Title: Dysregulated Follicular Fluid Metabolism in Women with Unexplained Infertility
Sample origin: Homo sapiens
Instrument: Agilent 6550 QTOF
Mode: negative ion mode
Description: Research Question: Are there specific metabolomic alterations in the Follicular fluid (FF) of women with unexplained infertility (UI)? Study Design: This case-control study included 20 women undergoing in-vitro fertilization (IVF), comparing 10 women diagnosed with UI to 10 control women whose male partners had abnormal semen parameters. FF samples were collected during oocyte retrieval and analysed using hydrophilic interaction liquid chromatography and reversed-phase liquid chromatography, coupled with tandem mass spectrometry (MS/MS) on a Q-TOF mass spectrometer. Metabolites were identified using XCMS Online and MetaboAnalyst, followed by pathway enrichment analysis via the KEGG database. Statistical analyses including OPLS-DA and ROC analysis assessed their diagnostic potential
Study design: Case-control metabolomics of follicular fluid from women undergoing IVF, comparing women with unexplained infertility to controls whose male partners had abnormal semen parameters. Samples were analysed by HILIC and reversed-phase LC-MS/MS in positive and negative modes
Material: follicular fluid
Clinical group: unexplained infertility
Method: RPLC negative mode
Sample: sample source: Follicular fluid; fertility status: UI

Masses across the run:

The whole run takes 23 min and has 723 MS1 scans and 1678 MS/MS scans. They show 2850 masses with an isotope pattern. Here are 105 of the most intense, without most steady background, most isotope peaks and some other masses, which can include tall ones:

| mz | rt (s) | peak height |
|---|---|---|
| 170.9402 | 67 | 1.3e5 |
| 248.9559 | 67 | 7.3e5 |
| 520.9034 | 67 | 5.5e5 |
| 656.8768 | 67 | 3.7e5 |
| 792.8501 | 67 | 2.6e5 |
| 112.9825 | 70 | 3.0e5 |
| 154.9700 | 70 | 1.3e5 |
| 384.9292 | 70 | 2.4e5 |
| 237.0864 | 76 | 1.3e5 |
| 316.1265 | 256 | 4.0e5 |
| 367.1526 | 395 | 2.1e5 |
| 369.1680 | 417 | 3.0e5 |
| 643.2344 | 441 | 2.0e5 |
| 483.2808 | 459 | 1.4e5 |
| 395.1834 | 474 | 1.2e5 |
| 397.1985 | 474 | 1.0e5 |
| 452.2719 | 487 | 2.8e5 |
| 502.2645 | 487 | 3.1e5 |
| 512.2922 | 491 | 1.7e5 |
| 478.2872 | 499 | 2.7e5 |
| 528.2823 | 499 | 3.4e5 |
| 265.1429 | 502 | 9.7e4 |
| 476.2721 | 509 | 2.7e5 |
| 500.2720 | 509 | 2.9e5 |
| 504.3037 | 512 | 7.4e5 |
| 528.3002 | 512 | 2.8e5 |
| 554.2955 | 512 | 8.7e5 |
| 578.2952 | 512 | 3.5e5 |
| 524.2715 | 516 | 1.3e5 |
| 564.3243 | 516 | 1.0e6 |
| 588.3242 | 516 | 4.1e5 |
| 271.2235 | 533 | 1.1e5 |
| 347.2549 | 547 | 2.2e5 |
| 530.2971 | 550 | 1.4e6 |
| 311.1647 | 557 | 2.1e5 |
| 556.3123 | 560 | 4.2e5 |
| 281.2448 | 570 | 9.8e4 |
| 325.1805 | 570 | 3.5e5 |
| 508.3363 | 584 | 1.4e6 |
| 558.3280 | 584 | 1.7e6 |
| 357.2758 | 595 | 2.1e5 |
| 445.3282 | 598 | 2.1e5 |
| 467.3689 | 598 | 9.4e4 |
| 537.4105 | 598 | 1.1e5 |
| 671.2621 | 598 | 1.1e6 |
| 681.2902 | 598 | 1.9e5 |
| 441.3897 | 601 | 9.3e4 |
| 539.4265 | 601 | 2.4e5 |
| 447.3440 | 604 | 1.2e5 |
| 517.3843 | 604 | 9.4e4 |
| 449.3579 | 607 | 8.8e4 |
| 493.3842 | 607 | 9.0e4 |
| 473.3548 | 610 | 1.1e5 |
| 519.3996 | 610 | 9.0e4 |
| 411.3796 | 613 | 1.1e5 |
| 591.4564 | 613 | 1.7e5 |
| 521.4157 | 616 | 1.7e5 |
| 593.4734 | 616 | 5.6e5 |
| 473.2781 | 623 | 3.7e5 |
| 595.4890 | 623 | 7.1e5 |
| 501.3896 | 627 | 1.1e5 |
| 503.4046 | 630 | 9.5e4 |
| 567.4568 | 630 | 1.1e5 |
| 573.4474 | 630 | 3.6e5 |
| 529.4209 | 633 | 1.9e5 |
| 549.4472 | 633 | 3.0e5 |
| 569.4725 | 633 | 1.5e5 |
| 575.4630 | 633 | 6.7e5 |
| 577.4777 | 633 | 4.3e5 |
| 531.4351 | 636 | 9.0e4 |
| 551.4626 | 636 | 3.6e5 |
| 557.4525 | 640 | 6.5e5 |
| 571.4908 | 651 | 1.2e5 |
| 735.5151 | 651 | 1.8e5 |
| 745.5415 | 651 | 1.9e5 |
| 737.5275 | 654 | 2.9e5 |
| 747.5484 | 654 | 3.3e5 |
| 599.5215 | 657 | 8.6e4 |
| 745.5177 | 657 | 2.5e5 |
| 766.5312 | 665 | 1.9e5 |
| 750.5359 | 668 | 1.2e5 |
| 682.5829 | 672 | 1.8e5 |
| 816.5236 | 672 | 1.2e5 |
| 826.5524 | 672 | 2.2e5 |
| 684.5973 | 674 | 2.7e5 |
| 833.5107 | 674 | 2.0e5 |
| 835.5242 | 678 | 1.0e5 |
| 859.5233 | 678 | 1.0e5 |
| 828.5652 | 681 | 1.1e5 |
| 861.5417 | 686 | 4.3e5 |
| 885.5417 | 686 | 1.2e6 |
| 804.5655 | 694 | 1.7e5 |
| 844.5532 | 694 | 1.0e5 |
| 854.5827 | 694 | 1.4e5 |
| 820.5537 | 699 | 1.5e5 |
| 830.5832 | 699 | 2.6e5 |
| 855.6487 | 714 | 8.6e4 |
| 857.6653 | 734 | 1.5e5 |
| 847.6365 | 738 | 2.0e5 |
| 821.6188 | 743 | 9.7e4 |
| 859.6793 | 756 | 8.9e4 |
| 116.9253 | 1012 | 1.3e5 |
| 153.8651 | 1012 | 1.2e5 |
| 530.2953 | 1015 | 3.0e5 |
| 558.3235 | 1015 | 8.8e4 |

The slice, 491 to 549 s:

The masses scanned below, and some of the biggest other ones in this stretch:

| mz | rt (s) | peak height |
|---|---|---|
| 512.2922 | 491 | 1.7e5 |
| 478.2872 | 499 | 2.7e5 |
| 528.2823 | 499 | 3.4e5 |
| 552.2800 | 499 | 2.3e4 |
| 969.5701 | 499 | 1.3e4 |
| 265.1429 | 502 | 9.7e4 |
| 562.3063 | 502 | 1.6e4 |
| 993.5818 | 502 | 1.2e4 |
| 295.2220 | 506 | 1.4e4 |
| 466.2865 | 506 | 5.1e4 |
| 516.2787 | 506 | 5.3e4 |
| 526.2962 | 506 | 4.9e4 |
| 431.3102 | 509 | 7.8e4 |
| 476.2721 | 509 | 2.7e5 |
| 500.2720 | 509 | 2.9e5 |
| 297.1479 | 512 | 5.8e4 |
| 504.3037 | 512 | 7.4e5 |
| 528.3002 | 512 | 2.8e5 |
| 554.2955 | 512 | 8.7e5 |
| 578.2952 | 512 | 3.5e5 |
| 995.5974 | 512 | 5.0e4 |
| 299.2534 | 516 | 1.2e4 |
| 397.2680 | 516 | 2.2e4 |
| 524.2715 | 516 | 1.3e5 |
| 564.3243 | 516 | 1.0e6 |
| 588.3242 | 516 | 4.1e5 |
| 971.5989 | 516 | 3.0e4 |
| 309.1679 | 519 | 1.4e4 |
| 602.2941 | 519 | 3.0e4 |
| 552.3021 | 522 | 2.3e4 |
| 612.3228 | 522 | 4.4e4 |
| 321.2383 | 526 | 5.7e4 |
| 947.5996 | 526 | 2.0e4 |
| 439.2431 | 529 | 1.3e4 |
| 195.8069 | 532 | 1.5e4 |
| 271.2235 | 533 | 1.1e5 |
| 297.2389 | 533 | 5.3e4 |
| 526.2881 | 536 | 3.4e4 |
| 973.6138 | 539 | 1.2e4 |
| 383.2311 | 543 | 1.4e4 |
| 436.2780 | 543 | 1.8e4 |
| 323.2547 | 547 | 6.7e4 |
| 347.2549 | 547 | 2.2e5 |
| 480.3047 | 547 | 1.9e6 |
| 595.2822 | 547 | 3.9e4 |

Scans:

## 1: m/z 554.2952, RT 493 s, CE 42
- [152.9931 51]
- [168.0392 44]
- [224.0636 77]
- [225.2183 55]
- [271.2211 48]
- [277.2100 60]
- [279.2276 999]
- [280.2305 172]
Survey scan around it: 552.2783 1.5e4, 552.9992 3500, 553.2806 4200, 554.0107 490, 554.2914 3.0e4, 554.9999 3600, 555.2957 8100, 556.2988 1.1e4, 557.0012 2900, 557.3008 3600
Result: Ion formula probably C26H50ClNO7P-. This scan alone may not settle the call. Much of the strong signal is not assigned to this ion.

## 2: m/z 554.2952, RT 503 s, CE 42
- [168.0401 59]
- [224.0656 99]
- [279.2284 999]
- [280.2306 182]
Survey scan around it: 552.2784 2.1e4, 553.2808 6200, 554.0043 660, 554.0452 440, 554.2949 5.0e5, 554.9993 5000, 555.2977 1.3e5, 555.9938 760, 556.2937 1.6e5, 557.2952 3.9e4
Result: Ion formula probably C26H50ClNO7P-. This scan alone may not settle the call. Much of the strong signal is not assigned to this ion.

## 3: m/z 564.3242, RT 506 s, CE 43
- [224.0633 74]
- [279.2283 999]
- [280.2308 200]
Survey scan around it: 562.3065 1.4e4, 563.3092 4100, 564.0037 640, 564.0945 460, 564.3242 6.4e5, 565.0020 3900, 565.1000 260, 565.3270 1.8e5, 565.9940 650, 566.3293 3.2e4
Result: The ion is C27H51NO9P-. This scan alone may not settle the call. Much of the strong signal is not assigned to this ion.

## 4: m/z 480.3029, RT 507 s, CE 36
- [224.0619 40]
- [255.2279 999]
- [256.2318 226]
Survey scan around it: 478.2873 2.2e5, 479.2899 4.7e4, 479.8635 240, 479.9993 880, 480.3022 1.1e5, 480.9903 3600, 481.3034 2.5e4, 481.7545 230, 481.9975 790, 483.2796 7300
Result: Ion formula probably C23H47NO7P-. Much of the strong signal is not assigned to this ion.

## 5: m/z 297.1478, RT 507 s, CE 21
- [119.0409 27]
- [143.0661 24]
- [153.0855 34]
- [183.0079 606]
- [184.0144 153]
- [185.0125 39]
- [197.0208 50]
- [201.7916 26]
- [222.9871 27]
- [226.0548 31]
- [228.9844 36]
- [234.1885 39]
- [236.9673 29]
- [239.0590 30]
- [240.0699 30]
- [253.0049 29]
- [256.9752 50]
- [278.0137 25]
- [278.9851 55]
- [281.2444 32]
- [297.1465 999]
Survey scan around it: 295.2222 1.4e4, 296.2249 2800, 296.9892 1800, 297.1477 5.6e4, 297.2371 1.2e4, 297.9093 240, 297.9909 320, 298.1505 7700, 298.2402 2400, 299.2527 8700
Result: Ion formula probably C19H21O3-. This scan alone may not settle the call.

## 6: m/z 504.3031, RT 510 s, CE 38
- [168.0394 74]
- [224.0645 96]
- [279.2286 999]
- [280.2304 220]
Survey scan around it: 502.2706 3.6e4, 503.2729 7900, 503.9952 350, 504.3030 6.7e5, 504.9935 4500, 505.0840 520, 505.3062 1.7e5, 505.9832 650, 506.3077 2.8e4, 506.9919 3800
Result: The ion is C25H47NO7P-. This scan alone may not settle the call.

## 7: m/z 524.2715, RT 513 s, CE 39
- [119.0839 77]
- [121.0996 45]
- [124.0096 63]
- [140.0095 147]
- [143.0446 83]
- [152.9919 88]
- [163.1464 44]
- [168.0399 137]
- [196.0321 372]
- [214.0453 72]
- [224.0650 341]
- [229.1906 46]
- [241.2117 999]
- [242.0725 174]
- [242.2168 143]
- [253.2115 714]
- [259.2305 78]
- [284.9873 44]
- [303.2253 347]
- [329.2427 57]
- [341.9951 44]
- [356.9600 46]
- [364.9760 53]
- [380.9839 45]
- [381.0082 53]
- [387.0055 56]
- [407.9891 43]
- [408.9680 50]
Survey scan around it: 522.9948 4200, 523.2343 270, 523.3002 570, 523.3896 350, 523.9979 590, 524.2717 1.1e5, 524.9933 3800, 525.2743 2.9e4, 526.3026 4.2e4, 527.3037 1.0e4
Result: No formula scored well. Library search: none.

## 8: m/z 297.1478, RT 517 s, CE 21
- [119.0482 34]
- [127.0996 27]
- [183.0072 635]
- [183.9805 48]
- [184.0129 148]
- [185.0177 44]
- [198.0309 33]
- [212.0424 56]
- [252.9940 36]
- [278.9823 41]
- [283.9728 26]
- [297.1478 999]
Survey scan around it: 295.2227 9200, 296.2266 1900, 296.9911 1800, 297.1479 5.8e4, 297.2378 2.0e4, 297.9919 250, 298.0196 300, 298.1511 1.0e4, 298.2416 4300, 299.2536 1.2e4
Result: Ion formula probably C19H21O3-. This scan alone may not settle the call.

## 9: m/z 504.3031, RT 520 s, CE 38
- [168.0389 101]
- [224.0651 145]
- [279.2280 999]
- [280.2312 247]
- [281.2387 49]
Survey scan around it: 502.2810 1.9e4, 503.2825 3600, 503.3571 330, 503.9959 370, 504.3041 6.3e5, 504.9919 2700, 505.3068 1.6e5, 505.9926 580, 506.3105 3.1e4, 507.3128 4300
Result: The ion is C25H47NO7P-. This scan alone may not settle the call.

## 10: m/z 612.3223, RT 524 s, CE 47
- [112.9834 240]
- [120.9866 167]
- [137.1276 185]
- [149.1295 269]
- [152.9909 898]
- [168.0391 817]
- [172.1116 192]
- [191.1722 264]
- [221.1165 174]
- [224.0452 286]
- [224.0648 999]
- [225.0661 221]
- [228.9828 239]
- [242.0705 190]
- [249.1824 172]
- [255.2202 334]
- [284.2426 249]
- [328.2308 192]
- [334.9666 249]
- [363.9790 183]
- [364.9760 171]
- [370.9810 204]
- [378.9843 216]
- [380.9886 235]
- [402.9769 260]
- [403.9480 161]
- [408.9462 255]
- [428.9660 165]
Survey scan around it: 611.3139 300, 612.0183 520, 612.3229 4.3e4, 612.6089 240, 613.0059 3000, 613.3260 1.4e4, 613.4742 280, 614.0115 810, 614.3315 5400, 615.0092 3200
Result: No formula scored well. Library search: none.

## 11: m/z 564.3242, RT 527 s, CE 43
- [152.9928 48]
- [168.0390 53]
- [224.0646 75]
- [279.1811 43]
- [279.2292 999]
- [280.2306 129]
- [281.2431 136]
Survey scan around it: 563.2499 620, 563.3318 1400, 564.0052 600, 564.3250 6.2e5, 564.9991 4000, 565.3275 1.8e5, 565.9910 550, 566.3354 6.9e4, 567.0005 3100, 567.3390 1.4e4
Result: A weak lead: LPC 18:2, C26H50NO7P, [M+HCOO]-.
Fragment ions: 279.2292 C18H31O2-

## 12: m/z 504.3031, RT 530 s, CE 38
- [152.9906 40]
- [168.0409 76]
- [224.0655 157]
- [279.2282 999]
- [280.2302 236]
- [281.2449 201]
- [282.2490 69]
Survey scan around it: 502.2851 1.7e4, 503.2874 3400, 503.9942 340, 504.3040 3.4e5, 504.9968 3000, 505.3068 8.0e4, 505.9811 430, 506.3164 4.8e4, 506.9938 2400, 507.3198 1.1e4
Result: Ion formula probably C25H47NO7P-. This scan alone may not settle the call.

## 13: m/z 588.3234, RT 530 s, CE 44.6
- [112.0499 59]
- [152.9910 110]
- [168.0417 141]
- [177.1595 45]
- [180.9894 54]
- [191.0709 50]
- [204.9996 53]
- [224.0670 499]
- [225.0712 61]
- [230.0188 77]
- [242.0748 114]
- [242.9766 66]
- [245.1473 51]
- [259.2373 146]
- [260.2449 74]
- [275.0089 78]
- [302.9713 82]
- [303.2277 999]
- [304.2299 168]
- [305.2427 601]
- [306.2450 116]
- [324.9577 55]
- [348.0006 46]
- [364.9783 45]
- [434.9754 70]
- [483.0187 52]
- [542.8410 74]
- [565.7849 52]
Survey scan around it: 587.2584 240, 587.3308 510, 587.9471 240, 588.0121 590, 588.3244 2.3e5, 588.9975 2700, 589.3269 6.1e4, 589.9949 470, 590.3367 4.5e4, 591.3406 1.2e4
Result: The ion is C27H52NNaO9P-. Another ion of the same compound would help confirm this.
Fragment ions: 191.0709 C11H11O3- | 230.0188 C6H10NNaO5P- | 303.2277 C18H32NaO2- | 305.2427 C18H34NaO2-

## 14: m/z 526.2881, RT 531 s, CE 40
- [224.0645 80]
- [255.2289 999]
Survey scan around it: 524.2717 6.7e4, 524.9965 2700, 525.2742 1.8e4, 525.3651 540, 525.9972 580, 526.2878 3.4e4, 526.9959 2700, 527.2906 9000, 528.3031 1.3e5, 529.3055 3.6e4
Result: The ion is C25H46NNaO7P-. Another ion of the same compound would help confirm this. Much of the strong signal is not assigned to this ion.

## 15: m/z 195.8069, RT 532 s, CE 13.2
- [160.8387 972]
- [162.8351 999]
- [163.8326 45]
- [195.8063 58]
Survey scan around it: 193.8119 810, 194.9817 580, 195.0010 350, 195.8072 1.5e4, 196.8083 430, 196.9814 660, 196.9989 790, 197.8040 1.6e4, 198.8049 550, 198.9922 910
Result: Reads as inorganic or metal-containing ion.

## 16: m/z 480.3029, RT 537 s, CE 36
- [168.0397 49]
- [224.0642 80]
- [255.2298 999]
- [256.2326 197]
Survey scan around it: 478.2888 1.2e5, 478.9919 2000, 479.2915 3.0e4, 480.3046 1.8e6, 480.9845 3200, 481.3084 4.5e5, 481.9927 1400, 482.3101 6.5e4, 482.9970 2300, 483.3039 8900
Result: Likely formula C23H48NO7P ([M-H]-, ion C23H47NO7P-).
Possible structures for C23H48NO7P [M-H]- (probability): CCCCCCCCCCCCCCCC(=O)OCC(O)COP(=O)(O)OCCN(C)C: 26% | CCCCCCCCCCCCCCCC(=O)OC(COCC)COP(=O)(O)OCCN: 5% | not listed: 69%
Fragment ions: 255.2298 C16H31O2-

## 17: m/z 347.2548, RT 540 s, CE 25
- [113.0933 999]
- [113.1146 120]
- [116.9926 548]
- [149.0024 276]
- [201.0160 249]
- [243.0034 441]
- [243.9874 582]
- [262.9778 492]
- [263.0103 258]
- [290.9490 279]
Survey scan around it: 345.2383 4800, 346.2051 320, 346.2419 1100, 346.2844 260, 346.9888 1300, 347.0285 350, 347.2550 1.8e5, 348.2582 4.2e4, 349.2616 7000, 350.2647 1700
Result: Ion formula probably C22H35O3-. This scan alone may not settle the call. Much of the strong signal is not assigned to this ion.

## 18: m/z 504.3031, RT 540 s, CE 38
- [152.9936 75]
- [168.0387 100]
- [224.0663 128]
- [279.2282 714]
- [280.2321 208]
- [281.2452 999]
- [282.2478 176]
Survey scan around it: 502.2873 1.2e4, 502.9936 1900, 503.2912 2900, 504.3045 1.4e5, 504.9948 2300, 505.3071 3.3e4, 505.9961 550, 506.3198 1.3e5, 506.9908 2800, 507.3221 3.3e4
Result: The ion is C25H47NO7P-. This scan alone may not settle the call.

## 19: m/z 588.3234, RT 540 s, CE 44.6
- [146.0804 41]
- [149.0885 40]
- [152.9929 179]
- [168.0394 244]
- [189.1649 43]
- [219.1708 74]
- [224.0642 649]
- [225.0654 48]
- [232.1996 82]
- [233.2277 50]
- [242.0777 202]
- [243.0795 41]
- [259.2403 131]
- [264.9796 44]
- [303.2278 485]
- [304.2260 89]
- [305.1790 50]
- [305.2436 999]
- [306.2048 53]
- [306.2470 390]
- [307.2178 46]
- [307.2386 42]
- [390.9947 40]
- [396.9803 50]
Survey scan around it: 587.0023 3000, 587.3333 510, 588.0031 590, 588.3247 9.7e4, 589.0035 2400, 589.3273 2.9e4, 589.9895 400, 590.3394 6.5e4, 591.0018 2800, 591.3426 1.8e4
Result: Ion formula probably C27H52NNaO9P-. Another ion of the same compound would help confirm this.
Fragment ions: 146.0804 C6H12NO3- | 152.9929 CH7NaO5P- | 219.1708 C13H24NaO- | 224.0642 C5H16NNaO5P- | 259.2403 C19H31- | 303.2278 C18H32NaO2- | 304.2260 C19H30NO2- | 305.2436 C18H34NaO2- | 306.2048 C18H28NO3-

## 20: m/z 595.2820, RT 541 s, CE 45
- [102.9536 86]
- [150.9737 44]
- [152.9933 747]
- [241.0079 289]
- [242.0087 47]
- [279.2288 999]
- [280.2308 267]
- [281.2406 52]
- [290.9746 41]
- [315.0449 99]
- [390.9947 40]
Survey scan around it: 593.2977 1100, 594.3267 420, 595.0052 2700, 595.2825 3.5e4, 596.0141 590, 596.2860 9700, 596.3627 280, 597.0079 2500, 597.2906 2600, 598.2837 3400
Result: Level 3: LPI 18:2 | C27H49O12P | [M-H]-. The chain is known only by its carbons and double bonds.
Fragment ions: 315.0449 C9H16O10P-

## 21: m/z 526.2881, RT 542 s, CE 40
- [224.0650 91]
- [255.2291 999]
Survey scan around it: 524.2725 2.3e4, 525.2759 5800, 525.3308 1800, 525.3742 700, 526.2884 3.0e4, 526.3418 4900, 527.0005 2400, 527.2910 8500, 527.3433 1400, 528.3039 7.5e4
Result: The ion is C25H46NNaO7P-. Another ion of the same compound would help confirm this. Much of the strong signal is not assigned to this ion.

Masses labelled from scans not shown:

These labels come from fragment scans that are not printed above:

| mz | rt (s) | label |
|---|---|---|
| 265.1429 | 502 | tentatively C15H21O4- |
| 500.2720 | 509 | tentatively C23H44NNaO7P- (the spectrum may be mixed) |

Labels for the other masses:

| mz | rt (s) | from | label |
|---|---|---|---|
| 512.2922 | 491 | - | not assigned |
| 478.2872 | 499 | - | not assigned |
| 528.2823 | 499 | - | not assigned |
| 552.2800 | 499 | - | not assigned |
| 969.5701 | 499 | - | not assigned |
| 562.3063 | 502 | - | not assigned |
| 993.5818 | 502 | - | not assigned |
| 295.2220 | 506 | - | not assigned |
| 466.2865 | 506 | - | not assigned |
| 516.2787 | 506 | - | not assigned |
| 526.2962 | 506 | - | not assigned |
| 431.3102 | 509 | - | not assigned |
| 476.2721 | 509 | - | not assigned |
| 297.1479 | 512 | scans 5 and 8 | tentatively C19H21O3- |
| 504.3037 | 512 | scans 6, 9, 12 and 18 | probably C25H47NO7P- |
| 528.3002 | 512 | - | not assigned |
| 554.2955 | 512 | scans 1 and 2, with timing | probably [M+Cl]- of the molecule that gives 564.3243 (tentatively LPC 18:2) |
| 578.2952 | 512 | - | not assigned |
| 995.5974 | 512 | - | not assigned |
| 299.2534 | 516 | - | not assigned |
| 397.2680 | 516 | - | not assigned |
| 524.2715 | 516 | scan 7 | not assigned |
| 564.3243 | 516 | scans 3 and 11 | tentatively LPC 18:2, C26H50NO7P [M+HCOO]- |
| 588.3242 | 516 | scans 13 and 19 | probably C27H52NNaO9P- |
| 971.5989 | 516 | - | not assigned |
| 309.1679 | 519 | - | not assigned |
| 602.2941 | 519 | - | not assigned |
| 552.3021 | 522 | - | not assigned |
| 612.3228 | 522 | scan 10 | not assigned |
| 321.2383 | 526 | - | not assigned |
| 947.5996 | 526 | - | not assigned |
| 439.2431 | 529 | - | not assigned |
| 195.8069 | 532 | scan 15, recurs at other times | probably an inorganic or metal-containing ion (perhaps background, or a peak's tail) |
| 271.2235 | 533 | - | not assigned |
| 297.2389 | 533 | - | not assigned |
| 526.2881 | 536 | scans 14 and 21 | probably C25H46NNaO7P- (the spectrum may be mixed) |
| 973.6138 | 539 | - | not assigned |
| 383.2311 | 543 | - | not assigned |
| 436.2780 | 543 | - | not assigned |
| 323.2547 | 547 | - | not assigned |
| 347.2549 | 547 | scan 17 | tentatively C22H35O3- (the spectrum may be mixed) |
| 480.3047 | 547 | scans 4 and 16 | probably C23H48NO7P [M-H]- |
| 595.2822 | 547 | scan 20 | LPI 18:2, C27H49O12P [M-H]- |

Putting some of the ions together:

- At 516 s, 2 masses probably come from one molecule, tentatively LPC 18:2 (C26H50NO7P): 564.3243 [M+HCOO]- and 554.2955 [M+Cl]-.